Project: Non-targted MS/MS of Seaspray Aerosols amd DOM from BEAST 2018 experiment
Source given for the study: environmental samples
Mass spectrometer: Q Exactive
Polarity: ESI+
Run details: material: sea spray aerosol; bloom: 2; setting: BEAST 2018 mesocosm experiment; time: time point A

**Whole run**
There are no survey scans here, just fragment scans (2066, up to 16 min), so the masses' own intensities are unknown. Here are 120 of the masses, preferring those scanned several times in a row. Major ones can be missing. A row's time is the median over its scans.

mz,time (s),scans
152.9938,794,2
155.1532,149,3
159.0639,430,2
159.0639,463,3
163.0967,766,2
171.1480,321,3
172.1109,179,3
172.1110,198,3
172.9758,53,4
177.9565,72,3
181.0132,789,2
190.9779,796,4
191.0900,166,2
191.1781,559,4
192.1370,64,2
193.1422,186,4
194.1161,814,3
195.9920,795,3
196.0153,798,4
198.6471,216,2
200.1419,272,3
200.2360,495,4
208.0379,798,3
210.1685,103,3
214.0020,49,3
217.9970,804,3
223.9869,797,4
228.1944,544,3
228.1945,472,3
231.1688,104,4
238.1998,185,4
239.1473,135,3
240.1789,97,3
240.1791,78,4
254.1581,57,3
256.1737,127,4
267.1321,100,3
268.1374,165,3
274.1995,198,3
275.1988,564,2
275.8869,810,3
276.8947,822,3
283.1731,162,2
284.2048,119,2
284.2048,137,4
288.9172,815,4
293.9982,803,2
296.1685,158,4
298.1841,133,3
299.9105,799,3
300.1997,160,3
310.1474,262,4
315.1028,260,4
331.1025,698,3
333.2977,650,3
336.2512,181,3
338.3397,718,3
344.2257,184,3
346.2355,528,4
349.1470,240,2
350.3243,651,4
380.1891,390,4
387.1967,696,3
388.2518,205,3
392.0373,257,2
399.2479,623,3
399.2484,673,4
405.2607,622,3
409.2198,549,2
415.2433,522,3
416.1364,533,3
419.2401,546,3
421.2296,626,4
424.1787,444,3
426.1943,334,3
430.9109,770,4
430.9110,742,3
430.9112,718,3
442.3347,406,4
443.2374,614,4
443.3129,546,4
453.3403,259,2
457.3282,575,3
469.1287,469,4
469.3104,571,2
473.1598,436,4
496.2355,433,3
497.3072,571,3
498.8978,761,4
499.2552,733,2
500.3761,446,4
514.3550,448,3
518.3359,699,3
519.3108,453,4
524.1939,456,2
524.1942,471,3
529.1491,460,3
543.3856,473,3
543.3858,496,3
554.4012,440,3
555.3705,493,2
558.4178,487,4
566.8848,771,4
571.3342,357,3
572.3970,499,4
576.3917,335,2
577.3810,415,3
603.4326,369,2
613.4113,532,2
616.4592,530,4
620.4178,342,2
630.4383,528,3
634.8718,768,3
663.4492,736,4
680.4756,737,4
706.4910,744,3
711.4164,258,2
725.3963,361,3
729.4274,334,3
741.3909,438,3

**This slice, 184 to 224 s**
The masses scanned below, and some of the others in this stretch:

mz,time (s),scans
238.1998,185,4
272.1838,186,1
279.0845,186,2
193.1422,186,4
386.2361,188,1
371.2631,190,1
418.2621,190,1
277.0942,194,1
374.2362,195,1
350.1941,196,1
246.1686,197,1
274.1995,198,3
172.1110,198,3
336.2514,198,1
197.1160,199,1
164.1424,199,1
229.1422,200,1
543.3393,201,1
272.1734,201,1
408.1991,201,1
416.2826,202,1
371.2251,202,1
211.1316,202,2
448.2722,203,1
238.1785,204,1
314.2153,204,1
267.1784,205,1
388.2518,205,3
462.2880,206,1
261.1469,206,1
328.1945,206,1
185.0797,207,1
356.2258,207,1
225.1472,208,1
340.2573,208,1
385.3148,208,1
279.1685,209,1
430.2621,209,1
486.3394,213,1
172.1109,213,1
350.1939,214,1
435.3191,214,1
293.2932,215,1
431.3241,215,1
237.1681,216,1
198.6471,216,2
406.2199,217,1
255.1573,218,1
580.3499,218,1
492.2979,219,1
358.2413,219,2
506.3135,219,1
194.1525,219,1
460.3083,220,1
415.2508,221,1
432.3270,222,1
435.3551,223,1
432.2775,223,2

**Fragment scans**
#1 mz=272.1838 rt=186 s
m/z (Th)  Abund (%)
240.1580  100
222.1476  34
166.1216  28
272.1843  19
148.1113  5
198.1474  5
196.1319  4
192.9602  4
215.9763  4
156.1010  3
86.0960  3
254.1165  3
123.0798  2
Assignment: C14H26NO4+; most likely C14H25NO4 as [M+H]+. No structure assigned.
Fragment ions: m/z 148.1113 C10H14N+ | m/z 166.1216 C10H16NO+ | m/z 198.1474 C11H20NO2+ loss of C3H6O2 | m/z 222.1476 C13H20NO2+ | m/z 240.1580 C13H22NO3+ loss of CH4O | m/z 272.1843 C14H26NO4+ (precursor)

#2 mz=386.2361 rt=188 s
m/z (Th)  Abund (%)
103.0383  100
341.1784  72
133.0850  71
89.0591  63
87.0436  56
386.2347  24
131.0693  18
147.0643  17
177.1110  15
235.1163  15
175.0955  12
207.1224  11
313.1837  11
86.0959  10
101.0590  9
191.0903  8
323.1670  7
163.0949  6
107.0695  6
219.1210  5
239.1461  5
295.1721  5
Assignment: C16H36NO9+; most likely C16H32O9 as [M+NH4]+. No structure assigned.
Fragment ions: m/z 87.0436 C4H7O2+ | m/z 89.0591 C4H9O2+ | m/z 101.0590 C5H9O2+ | m/z 103.0383 C4H7O3+ | m/z 107.0695 C4H11O3+ | m/z 131.0693 C6H11O3+ | m/z 133.0850 C6H13O3+ | m/z 147.0643 C6H11O4+ | m/z 163.0949 C7H15O4+ | m/z 175.0955 C8H15O4+ | m/z 177.1110 C8H17O4+ | m/z 191.0903 C8H15O5+ | m/z 313.1837 C13H29O8+ loss of C3H7NO | m/z 323.1670 C14H27O8+ | m/z 341.1784 C14H29O9+ loss of C2H7N | m/z 386.2347 C16H36NO9+ (precursor)
Ranked candidates for C16H32O9 [M+NH4]+: CCOC(=O)COCCOCCOCCOCCOCCOCCO: 0.14 | not listed: 0.86

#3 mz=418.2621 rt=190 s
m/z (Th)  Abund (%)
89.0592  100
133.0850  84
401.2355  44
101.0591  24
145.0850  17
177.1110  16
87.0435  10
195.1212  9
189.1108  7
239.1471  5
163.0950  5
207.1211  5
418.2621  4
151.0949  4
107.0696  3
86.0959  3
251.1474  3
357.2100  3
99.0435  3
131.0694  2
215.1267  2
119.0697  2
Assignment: C17H40NO10+; most likely C17H36O10 as [M+NH4]+. No structure assigned. Likely class: Glycerolipids.
Fragment ions: m/z 87.0435 C4H7O2+ | m/z 89.0592 C4H9O2+ | m/z 101.0591 C5H9O2+ | m/z 133.0850 C6H13O3+ | m/z 145.0850 C7H13O3+ | m/z 151.0949 C6H15O4+ | m/z 163.0950 C7H15O4+ | m/z 177.1110 C8H17O4+ | m/z 189.1108 C9H17O4+ | m/z 195.1212 C8H19O5+ | m/z 207.1211 C9H19O5+ | m/z 239.1471 C10H23O6+ | m/z 401.2355 C17H37O10+ loss of NH3 | m/z 418.2621 C17H40NO10+ (precursor)
Ranked candidates for C17H36O10 [M+NH4]+: OCCOCCOCCOCCOCCOCC(O)COCCOCCO (in silico): 0.08 | OCCOCCOCCOCCOCC(O)COCCOCCOCCO (in silico): 0.07 | not listed: 0.85

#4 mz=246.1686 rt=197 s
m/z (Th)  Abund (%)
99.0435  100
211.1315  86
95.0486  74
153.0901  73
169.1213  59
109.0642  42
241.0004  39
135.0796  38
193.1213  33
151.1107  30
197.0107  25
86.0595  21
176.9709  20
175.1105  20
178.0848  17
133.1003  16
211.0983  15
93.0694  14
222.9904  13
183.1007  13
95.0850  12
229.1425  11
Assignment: Ion formula C12H24NO4+; adduct and structure open.
Fragment ions: m/z 93.0694 C7H9+ | m/z 95.0486 C6H7O+ | m/z 95.0850 C7H11+ | m/z 99.0435 C5H7O2+ | m/z 109.0642 C7H9O+ | m/z 133.1003 C10H13+ | m/z 135.0796 C9H11O+ | m/z 151.1107 C10H15O+ | m/z 153.0901 C9H13O2+ | m/z 169.1213 C10H17O2+ loss of C2H7NO2 | m/z 175.1105 C12H15O+ | m/z 183.1007 C10H15O3+ | m/z 193.1213 C12H17O2+ loss of 2 H2O + NH3 | m/z 211.1315 C12H19O3+ loss of H2O + NH3 | m/z 229.1425 C12H21O4+ loss of NH3

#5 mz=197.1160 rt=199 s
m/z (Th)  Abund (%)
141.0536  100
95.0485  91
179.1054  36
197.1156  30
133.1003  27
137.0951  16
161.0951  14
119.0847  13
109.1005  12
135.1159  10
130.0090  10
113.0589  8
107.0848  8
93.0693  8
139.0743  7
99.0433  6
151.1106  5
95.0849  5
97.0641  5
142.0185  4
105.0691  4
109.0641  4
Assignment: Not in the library, but it fragments like a known compound (C=CCc1cc(OC)c(O)cc1C) offset by +18.0106 = +H2O. That gives C11H17O3+. Treat the relationship as a lead only.
Fragment ions: m/z 93.0693 C7H9+ | m/z 95.0485 C6H7O+ | m/z 95.0849 C7H11+ | m/z 105.0691 C8H9+ loss of C3H8O3 | m/z 107.0848 C8H11+ loss of C3H6O3 | m/z 109.0641 C7H9O+ loss of C4H8O2 | m/z 109.1005 C8H13+ loss of C3H4O3 | m/z 113.0589 C6H9O2+ loss of C5H8O | m/z 119.0847 C9H11+ loss of C2H6O3 | m/z 133.1003 C10H13+ loss of CH2O2 + H2O | m/z 135.1159 C10H15+ loss of CH2O3 | m/z 137.0951 C9H13O+ loss of C2H4O2 | m/z 139.0743 C8H11O2+ loss of C3H6O | m/z 141.0536 C7H9O3+ loss of C4H8 | m/z 151.1106 C10H15O+ loss of CH2O2 | m/z 161.0951 C11H13O+ loss of 2 H2O | m/z 179.1054 C11H15O2+ loss of H2O | m/z 197.1156 C11H17O3+ (precursor)

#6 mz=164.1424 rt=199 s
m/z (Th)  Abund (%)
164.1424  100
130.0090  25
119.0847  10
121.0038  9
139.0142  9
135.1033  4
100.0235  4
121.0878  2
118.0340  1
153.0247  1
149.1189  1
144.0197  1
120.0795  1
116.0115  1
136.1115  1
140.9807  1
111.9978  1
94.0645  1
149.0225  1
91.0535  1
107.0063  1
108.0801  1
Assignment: Ion formula probably C11H18N+.

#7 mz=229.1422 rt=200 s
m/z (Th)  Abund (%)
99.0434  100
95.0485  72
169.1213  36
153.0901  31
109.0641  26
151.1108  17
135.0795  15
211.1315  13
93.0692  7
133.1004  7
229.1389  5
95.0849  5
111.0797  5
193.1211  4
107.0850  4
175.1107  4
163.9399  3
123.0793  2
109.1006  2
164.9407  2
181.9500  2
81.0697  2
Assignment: Ion formula C12H21O4+; adduct and structure open.
Fragment ions: m/z 93.0692 C7H9+ | m/z 95.0485 C6H7O+ | m/z 95.0849 C7H11+ | m/z 99.0434 C5H7O2+ | m/z 107.0850 C8H11+ | m/z 109.0641 C7H9O+ | m/z 111.0797 C7H11O+ | m/z 133.1004 C10H13+ | m/z 135.0795 C9H11O+ | m/z 151.1108 C10H15O+ loss of C2H6O3 | m/z 153.0901 C9H13O2+ loss of C3H8O2 | m/z 169.1213 C10H17O2+ loss of C2H4O2 | m/z 193.1211 C12H17O2+ loss of 2 H2O | m/z 211.1315 C12H19O3+ loss of H2O

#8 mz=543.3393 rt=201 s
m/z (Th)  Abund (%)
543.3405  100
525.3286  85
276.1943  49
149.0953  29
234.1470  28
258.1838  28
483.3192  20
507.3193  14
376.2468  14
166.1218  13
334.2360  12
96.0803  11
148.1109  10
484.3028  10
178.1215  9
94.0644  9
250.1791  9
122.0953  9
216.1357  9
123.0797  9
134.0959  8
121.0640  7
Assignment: Ion formula C31H47N2O6+; adduct and structure open.
Fragment ions: m/z 94.0644 C6H8N+ | m/z 96.0803 C6H10N+ | m/z 121.0640 C8H9O+ | m/z 122.0953 C8H12N+ | m/z 123.0797 C8H11O+ | m/z 134.0959 C9H12N+ | m/z 148.1109 C10H14N+ | m/z 149.0953 C10H13O+ | m/z 166.1218 C10H16NO+ | m/z 178.1215 C11H16NO+ | m/z 234.1470 C14H20NO2+ | m/z 250.1791 C15H24NO2+ | m/z 258.1838 C17H24NO+ | m/z 276.1943 C17H26NO2+ | m/z 334.2360 C20H32NO3+ | m/z 376.2468 C22H34NO4+ | m/z 483.3192 C29H43N2O4+ loss of C2H4O2 | m/z 484.3028 C29H42NO5+ loss of C2H5NO | m/z 507.3193 C31H43N2O4+ loss of 2 H2O | m/z 525.3286 C31H45N2O5+ loss of H2O | m/z 543.3405 C31H47N2O6+ (precursor)

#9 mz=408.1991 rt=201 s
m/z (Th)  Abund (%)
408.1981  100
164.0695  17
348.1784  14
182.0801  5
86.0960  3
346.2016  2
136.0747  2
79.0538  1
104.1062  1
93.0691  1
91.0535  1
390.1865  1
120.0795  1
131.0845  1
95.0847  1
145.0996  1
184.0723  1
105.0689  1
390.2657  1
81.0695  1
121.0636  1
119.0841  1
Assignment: Ion formula probably C21H30NO7+.
Fragment ions: m/z 79.0538 C6H7+ | m/z 86.0960 C5H12N+ | m/z 91.0535 C7H7+ | m/z 93.0691 C7H9+ | m/z 95.0847 C7H11+ | m/z 104.1062 C5H14NO+ | m/z 105.0689 C8H9+ | m/z 120.0795 C8H10N+ | m/z 131.0845 C10H11+ | m/z 136.0747 C8H10NO+ | m/z 145.0996 C11H13+ | m/z 164.0695 C9H10NO2+ | m/z 182.0801 C9H12NO3+ | m/z 348.1784 C19H26NO5+ loss of C2H4O2 | m/z 408.1981 C21H30NO7+ (precursor)

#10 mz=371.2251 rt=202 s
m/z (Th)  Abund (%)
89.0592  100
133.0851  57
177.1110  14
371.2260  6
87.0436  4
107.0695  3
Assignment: Ion formula C16H35O9+; adduct and structure open. Likely class: Organooxygen compounds.
Fragment ions: m/z 89.0592 C4H9O2+ | m/z 133.0851 C6H13O3+ | m/z 177.1110 C8H17O4+ | m/z 371.2260 C16H35O9+ (precursor)

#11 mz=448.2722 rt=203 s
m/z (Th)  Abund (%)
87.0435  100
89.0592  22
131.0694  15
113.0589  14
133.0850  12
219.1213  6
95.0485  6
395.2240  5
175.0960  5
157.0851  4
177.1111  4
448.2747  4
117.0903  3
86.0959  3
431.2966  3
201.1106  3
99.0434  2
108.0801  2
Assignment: Ion formula probably C18H42NO11+.
Fragment ions: m/z 87.0435 C4H7O2+ | m/z 89.0592 C4H9O2+ | m/z 95.0485 C6H7O+ | m/z 113.0589 C6H9O2+ | m/z 131.0694 C6H11O3+ | m/z 133.0850 C6H13O3+ | m/z 157.0851 C8H13O3+ | m/z 175.0960 C8H15O4+ | m/z 219.1213 C10H19O5+ | m/z 395.2240 C18H35O9+ loss of 2 H2O + NH3 | m/z 448.2747 C18H42NO11+ (precursor)

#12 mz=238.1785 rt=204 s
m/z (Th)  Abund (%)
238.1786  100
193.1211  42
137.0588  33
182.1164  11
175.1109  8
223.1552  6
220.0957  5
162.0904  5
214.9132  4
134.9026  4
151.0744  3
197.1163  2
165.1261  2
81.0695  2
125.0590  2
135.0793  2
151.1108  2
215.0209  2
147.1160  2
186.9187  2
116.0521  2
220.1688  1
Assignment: C14H24NO2+; most likely C14H23NO2 as [M+H]+. No structure assigned.
Fragment ions: m/z 81.0695 C6H9+ | m/z 125.0590 C7H9O2+ | m/z 135.0793 C9H11O+ | m/z 137.0588 C8H9O2+ | m/z 147.1160 C11H15+ loss of C3H9NO2 | m/z 151.0744 C9H11O2+ loss of C5H13N | m/z 151.1108 C10H15O+ loss of C4H9NO | m/z 165.1261 C11H17O+ loss of C3H7NO | m/z 175.1109 C12H15O+ | m/z 182.1164 C10H16NO2+ loss of C4H8 | m/z 193.1211 C12H17O2+ loss of C2H7N | m/z 223.1552 C13H21NO2+• | m/z 238.1786 C14H24NO2+ (precursor)

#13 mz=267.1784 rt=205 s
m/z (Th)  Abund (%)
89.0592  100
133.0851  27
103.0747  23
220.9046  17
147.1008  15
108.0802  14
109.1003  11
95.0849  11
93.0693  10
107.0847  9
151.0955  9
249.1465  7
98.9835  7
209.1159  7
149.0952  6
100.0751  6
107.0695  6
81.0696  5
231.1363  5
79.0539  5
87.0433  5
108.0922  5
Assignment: C12H27O6+; most likely C12H26O6 as [M+H]+. No structure assigned.
Fragment ions: m/z 79.0539 C6H7+ | m/z 81.0696 C6H9+ | m/z 87.0433 C4H7O2+ | m/z 89.0592 C4H9O2+ | m/z 93.0693 C7H9+ | m/z 95.0849 C7H11+ | m/z 103.0747 C5H11O2+ | m/z 107.0695 C4H11O3+ | m/z 107.0847 C8H11+ | m/z 109.1003 C8H13+ | m/z 133.0851 C6H13O3+ | m/z 147.1008 C7H15O3+ | m/z 149.0952 C10H13O+ | m/z 151.0955 C6H15O4+

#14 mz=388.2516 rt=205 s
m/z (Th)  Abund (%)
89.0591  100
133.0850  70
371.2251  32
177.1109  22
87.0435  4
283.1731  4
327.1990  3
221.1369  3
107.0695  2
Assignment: Octaethylene glycol, OCCOCCOCCOCCOCCOCCOCCOCCO; C16H34O9, [M+NH4]+. No standard was run. Likely class: Organooxygen compounds.
Fragment ions: m/z 89.0591 C4H9O2+ (piece *CCOCCO) | m/z 133.0850 C6H13O3+ (piece *CCOCCOCCO) | m/z 177.1109 C8H17O4+ (piece *CCOCCOCCOCCO) | m/z 371.2251 C16H35O9+ loss of NH3
Ranked candidates for C16H34O9 [M+NH4]+: Octaethylene glycol, OCCOCCOCCOCCOCCOCCOCCOCCO: 0.92 | not listed: 0.08

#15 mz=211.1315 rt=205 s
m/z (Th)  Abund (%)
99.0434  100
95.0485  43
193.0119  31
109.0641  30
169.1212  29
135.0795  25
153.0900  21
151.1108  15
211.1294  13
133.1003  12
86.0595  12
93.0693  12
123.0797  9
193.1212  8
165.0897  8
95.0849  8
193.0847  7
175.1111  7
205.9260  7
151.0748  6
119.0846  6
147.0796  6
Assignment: Ion formula C12H19O3+; adduct and structure open.
Fragment ions: m/z 93.0693 C7H9+ | m/z 95.0485 C6H7O+ | m/z 95.0849 C7H11+ | m/z 99.0434 C5H7O2+ | m/z 109.0641 C7H9O+ | m/z 119.0846 C9H11+ loss of C3H8O3 | m/z 123.0797 C8H11O+ loss of C4H8O2 | m/z 133.1003 C10H13+ loss of C2H6O3 | m/z 135.0795 C9H11O+ loss of C3H8O2 | m/z 147.0796 C10H11O+ | m/z 151.0748 C9H11O2+ loss of C3H8O | m/z 151.1108 C10H15O+ loss of C2H4O2 | m/z 153.0900 C9H13O2+ loss of C3H6O | m/z 165.0897 C10H13O2+ loss of C2H6O | m/z 169.1212 C10H17O2+ loss of C2H2O | m/z 175.1111 C12H15O+ loss of 2 H2O | m/z 193.1212 C12H17O2+ loss of H2O | m/z 211.1294 C12H19O3+ (precursor)

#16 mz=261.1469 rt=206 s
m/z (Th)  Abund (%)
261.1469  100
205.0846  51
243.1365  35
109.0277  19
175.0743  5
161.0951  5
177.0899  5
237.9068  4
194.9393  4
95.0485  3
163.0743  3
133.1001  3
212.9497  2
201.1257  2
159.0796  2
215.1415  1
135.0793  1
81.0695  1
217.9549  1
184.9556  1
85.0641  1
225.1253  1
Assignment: Ion formula C16H21O3+; adduct and structure open.
Fragment ions: m/z 95.0485 C6H7O+ | m/z 109.0277 C6H5O2+ | m/z 133.1001 C10H13+ | m/z 161.0951 C11H13O+ | m/z 163.0743 C10H11O2+ loss of C6H10O | m/z 175.0743 C11H11O2+ loss of C5H10O | m/z 177.0899 C11H13O2+ loss of C5H8O | m/z 205.0846 C12H13O3+ loss of C4H8 | m/z 243.1365 C16H19O2+ loss of H2O | m/z 261.1469 C16H21O3+ (precursor)

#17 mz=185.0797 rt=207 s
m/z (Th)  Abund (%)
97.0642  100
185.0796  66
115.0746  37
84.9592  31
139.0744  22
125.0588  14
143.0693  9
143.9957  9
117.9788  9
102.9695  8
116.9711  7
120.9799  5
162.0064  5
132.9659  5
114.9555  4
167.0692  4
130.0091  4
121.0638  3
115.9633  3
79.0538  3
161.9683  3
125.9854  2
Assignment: Ion formula C9H13O4+; adduct and structure open.
Fragment ions: m/z 97.0642 C6H9O+ loss of C3H4O3 | m/z 115.0746 C6H11O2+ loss of C3H2O2 | m/z 125.0588 C7H9O2+ loss of C2H4O2 | m/z 139.0744 C8H11O2+ loss of CH2O2 | m/z 143.0693 C7H11O3+ loss of C2H2O | m/z 185.0796 C9H13O4+ (precursor)

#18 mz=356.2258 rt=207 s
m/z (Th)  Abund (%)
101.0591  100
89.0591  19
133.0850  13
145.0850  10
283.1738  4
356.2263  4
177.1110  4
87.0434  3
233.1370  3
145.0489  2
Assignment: C15H34NO8+; most likely C15H30O8 as [M+NH4]+. No structure assigned. Likely class: Organooxygen compounds.
Fragment ions: m/z 89.0591 C4H9O2+ | m/z 101.0591 C5H9O2+ | m/z 133.0850 C6H13O3+ | m/z 145.0850 C7H13O3+ | m/z 283.1738 C12H27O7+ loss of C3H7NO | m/z 356.2263 C15H34NO8+ (precursor)
Ranked candidates for C15H30O8 [M+NH4]+: OCCOCCOCCOCCOCCOCCOCC1CO1: 0.12 | O=CCCOCCOCCOCCOCCOCCOCCO (in silico): 0.06 | CC(=O)COCCOCCOCCOCCOCCOCCO (in silico): 0.04 | not listed: 0.78

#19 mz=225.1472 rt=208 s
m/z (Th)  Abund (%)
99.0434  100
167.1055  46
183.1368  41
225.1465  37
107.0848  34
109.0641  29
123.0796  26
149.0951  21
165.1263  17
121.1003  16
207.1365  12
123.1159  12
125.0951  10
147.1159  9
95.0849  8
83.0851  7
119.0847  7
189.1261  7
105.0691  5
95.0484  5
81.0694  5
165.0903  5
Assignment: Ion formula C13H21O3+; adduct and structure open.
Fragment ions: m/z 81.0694 C6H9+ | m/z 83.0851 C6H11+ | m/z 95.0484 C6H7O+ | m/z 95.0849 C7H11+ | m/z 99.0434 C5H7O2+ | m/z 105.0691 C8H9+ | m/z 107.0848 C8H11+ | m/z 109.0641 C7H9O+ | m/z 119.0847 C9H11+ | m/z 121.1003 C9H13+ | m/z 123.0796 C8H11O+ | m/z 123.1159 C9H15+ | m/z 125.0951 C8H13O+ | m/z 147.1159 C11H15+ loss of C2H6O3 | m/z 149.0951 C10H13O+ loss of C3H8O2 | m/z 165.0903 C10H13O2+ loss of C3H8O | m/z 165.1263 C11H17O+ loss of C2H4O2 | m/z 167.1055 C10H15O2+ loss of C3H6O | m/z 183.1368 C11H19O2+ loss of C2H2O | m/z 189.1261 C13H17O+ loss of 2 H2O | m/z 207.1365 C13H19O2+ loss of H2O | m/z 225.1465 C13H21O3+ (precursor)

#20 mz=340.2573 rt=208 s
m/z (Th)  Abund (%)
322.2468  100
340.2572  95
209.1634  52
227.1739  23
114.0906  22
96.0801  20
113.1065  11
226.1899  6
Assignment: Ion formula C18H34N3O3+; adduct and structure open. Likely class: Lactams.
Fragment ions: m/z 96.0801 C6H10N+ | m/z 113.1065 C6H13N2+ | m/z 114.0906 C6H12NO+ | m/z 209.1634 C12H21N2O+ | m/z 226.1899 C12H24N3O+ | m/z 227.1739 C12H23N2O2+ | m/z 322.2468 C18H32N3O2+ loss of H2O | m/z 340.2572 C18H34N3O3+ (precursor)

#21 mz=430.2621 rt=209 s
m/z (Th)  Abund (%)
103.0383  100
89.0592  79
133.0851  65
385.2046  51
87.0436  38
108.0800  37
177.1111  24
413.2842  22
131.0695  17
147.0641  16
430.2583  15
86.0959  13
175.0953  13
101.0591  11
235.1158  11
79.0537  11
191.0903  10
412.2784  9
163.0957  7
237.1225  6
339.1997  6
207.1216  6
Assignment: Ion formula C18H40NO10+; adduct and structure open.
Fragment ions: m/z 79.0537 C6H7+ | m/z 87.0436 C4H7O2+ | m/z 89.0592 C4H9O2+ | m/z 101.0591 C5H9O2+ | m/z 103.0383 C4H7O3+ | m/z 131.0695 C6H11O3+ | m/z 133.0851 C6H13O3+ | m/z 147.0641 C6H11O4+ | m/z 163.0957 C7H15O4+ | m/z 175.0953 C8H15O4+ | m/z 177.1111 C8H17O4+ | m/z 191.0903 C8H15O5+ | m/z 207.1216 C9H19O5+ | m/z 235.1158 C10H19O6+ | m/z 339.1997 C15H31O8+ loss of C3H9NO2 | m/z 385.2046 C16H33O10+ loss of C2H7N | m/z 430.2583 C18H40NO10+ (precursor)

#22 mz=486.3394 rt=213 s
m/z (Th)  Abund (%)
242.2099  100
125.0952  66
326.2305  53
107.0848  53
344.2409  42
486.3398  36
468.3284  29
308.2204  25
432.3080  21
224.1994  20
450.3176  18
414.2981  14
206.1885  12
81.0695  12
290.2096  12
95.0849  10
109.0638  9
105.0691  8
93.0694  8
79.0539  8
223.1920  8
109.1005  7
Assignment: Ion formula C26H48NO7+; adduct and structure open.
Fragment ions: m/z 79.0539 C6H7+ | m/z 81.0695 C6H9+ | m/z 93.0694 C7H9+ | m/z 95.0849 C7H11+ | m/z 105.0691 C8H9+ | m/z 107.0848 C8H11+ | m/z 109.0638 C7H9O+ | m/z 109.1005 C8H13+ | m/z 125.0952 C8H13O+ | m/z 206.1885 C14H24N+ | m/z 224.1994 C14H26NO+ | m/z 242.2099 C14H28NO2+ | m/z 308.2204 C18H30NO3+ | m/z 326.2305 C18H32NO4+ | m/z 344.2409 C18H34NO5+ | m/z 414.2981 C26H40NO3+ | m/z 432.3080 C26H42NO4+ loss of 3 H2O | m/z 450.3176 C26H44NO5+ loss of 2 H2O | m/z 468.3284 C26H46NO6+ loss of H2O | m/z 486.3398 C26H48NO7+ (precursor)

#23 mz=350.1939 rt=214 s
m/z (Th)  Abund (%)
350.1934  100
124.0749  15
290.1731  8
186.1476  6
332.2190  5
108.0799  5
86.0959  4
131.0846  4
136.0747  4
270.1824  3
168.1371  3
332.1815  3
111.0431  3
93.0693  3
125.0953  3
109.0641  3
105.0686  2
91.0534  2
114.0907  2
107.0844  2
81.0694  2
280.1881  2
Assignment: Ion formula C19H28NO5+; adduct and structure open.
Fragment ions: m/z 81.0694 C6H9+ | m/z 86.0959 C5H12N+ | m/z 91.0534 C7H7+ | m/z 93.0693 C7H9+ | m/z 105.0686 C8H9+ | m/z 107.0844 C8H11+ | m/z 108.0799 C7H10N+ | m/z 109.0641 C7H9O+ | m/z 111.0431 C6H7O2+ | m/z 114.0907 C6H12NO+ | m/z 124.0749 C7H10NO+ | m/z 125.0953 C8H13O+ | m/z 131.0846 C10H11+ | m/z 136.0747 C8H10NO+ | m/z 168.1371 C10H18NO+ | m/z 186.1476 C10H20NO2+ | m/z 280.1881 C16H26NO3+ loss of C3H2O2 | m/z 290.1731 C17H24NO3+ loss of C2H4O2 | m/z 350.1934 C19H28NO5+ (precursor)

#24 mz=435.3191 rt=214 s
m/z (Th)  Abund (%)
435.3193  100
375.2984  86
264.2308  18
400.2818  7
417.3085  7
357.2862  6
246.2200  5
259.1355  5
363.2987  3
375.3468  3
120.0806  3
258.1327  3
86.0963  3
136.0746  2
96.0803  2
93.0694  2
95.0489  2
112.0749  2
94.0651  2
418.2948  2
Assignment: Ion formula C25H43N2O4+; adduct and structure open.
Fragment ions: m/z 246.2200 C17H28N+ | m/z 264.2308 C17H30NO+ | m/z 375.2984 C23H39N2O2+ loss of C2H4O2 | m/z 400.2818 C25H38NO3+ loss of H2O + NH3 | m/z 417.3085 C25H41N2O3+ loss of H2O | m/z 435.3193 C25H43N2O4+ (precursor)

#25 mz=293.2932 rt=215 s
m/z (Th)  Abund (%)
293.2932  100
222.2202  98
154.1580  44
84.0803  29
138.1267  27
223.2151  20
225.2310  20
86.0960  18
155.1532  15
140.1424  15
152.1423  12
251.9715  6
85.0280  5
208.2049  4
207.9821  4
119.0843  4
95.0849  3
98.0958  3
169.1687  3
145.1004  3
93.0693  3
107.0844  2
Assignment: Ion formula C19H37N2+; adduct and structure open.
Fragment ions: m/z 84.0803 C5H10N+ | m/z 86.0960 C5H12N+ | m/z 138.1267 C9H16N+ | m/z 140.1424 C9H18N+ | m/z 152.1423 C10H18N+ | m/z 154.1580 C10H20N+ | m/z 155.1532 C9H19N2+ | m/z 208.2049 C14H26N+ loss of C5H11N | m/z 222.2202 C15H28N+ loss of C4H9N | m/z 223.2151 C14H27N2+ loss of C5H10 | m/z 225.2310 C14H29N2+ loss of C5H8 | m/z 293.2932 C19H37N2+ (precursor)

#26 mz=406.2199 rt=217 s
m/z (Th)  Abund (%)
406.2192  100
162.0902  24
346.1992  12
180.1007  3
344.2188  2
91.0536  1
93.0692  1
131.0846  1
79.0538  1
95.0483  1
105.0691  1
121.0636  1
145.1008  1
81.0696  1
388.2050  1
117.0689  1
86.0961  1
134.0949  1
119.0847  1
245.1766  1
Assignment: C22H32NO6+; most likely C22H31NO6 as [M+H]+. No structure assigned.
Fragment ions: m/z 79.0538 C6H7+ | m/z 91.0536 C7H7+ | m/z 93.0692 C7H9+ | m/z 131.0846 C10H11+ | m/z 162.0902 C10H12NO+ | m/z 180.1007 C10H14NO2+ | m/z 344.2188 C21H30NO3+ loss of CH2O3 | m/z 346.1992 C20H28NO4+ loss of C2H4O2 | m/z 406.2192 C22H32NO6+ (precursor)

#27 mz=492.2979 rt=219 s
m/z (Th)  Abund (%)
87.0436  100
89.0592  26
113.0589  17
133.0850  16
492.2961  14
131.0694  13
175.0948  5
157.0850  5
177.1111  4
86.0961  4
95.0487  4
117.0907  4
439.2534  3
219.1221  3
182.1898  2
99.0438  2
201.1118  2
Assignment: [M+NH4]+ of C20H42O12; a weak lead is OCCOCCOCCOCCOCCOOCCOCCOCCOCCOCCO or something close to it. Likely class: Organooxygen compounds.
Fragment ions: m/z 87.0436 C4H7O2+ | m/z 89.0592 C4H9O2+ | m/z 113.0589 C6H9O2+ | m/z 131.0694 C6H11O3+ | m/z 133.0850 C6H13O3+ | m/z 157.0850 C8H13O3+ | m/z 175.0948 C8H15O4+ | m/z 177.1111 C8H17O4+ | m/z 492.2961 C20H46NO12+ (precursor)
Ranked candidates for C20H42O12 [M+NH4]+: OCCOCCOCCOCCOCCOOCCOCCOCCOCCOCCO: 0.20 | not listed: 0.80

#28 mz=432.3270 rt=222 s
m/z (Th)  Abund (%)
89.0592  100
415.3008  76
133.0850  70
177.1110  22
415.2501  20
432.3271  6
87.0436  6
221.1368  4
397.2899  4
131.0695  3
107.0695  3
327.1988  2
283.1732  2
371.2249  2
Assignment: Ion formula probably C26H43N2O3+. The selected precursor is its M+1 isotope peak.

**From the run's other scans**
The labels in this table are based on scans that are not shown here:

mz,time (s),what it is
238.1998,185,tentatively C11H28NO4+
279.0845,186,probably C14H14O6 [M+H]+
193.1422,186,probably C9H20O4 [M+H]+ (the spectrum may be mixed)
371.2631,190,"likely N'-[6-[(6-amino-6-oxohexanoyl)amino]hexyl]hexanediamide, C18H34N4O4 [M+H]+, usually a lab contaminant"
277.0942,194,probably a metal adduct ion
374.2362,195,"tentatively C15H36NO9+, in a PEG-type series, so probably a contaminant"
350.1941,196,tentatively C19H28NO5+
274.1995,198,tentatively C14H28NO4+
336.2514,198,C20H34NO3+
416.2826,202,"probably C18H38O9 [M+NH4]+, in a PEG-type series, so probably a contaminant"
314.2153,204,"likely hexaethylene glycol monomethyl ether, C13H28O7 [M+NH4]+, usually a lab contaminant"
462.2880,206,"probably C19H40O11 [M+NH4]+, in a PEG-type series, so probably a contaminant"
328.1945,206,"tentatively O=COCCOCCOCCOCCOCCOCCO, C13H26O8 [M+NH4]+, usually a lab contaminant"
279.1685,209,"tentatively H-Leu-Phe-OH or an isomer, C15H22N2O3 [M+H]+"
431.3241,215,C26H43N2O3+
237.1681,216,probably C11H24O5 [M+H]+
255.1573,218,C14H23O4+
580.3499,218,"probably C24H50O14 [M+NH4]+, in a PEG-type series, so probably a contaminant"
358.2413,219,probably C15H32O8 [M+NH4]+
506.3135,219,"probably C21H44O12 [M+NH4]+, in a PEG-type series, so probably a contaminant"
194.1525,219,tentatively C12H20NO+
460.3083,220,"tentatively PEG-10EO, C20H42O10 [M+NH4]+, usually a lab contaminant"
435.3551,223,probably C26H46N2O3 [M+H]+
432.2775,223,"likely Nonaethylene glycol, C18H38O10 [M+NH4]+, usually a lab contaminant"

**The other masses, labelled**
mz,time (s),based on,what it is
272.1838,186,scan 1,probably C14H25NO4 [M+H]+
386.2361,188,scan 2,"probably C16H32O9 [M+NH4]+, in a PEG-type series, so probably a contaminant"
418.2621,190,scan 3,"probably C17H36O10 [M+NH4]+, in a PEG-type series, so probably a contaminant"
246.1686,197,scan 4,C12H24NO4+
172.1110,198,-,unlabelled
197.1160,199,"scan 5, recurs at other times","C11H17O3+ (perhaps background, or a peak's tail)"
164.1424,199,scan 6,tentatively C11H18N+
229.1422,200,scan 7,C12H21O4+
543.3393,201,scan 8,C31H47N2O6+
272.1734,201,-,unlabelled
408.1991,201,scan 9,tentatively C21H30NO7+
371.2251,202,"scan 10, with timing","probably [M+H]+ of the molecule that gives 388.2518 (Octaethylene glycol), usually a lab contaminant"
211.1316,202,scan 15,C12H19O3+
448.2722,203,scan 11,"tentatively C18H42NO11+, in a PEG-type series, so probably a contaminant"
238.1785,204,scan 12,probably C14H23NO2 [M+H]+
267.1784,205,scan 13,probably C12H26O6 [M+H]+
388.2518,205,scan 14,"Octaethylene glycol, C16H34O9 [M+NH4]+, usually a lab contaminant"
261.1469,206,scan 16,C16H21O3+
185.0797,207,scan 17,C9H13O4+
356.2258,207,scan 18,probably C15H30O8 [M+NH4]+
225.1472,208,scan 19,C13H21O3+
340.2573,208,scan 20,C18H34N3O3+
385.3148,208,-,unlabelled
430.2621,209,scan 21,"C18H40NO10+, in a PEG-type series, so probably a contaminant"
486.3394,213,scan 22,C26H48NO7+
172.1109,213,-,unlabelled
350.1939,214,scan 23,C19H28NO5+
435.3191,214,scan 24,C25H43N2O4+
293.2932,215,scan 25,C19H37N2+
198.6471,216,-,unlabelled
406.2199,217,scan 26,probably C22H31NO6 [M+H]+
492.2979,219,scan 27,"tentatively OCCOCCOCCOCCOCCOOCCOCCOCCOCCOCCO or an isomer, C20H42O12 [M+NH4]+, usually a lab contaminant"
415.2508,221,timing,"probably [M+H]+ of the molecule that gives 432.2775 (likely Nonaethylene glycol), usually a lab contaminant"
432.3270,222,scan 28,perhaps an isotope peak of C26H43N2O3+

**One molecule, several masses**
- At 205 s, 2 masses probably come from one molecule, Octaethylene glycol (C16H34O9), usually a lab contaminant: 388.2518 [M+NH4]+ and 371.2251 [M+H]+.
- At 223 s, 2 masses probably come from one molecule, likely Nonaethylene glycol (C18H38O10), usually a lab contaminant: 432.2775 [M+NH4]+ and 415.2508 [M+H]+.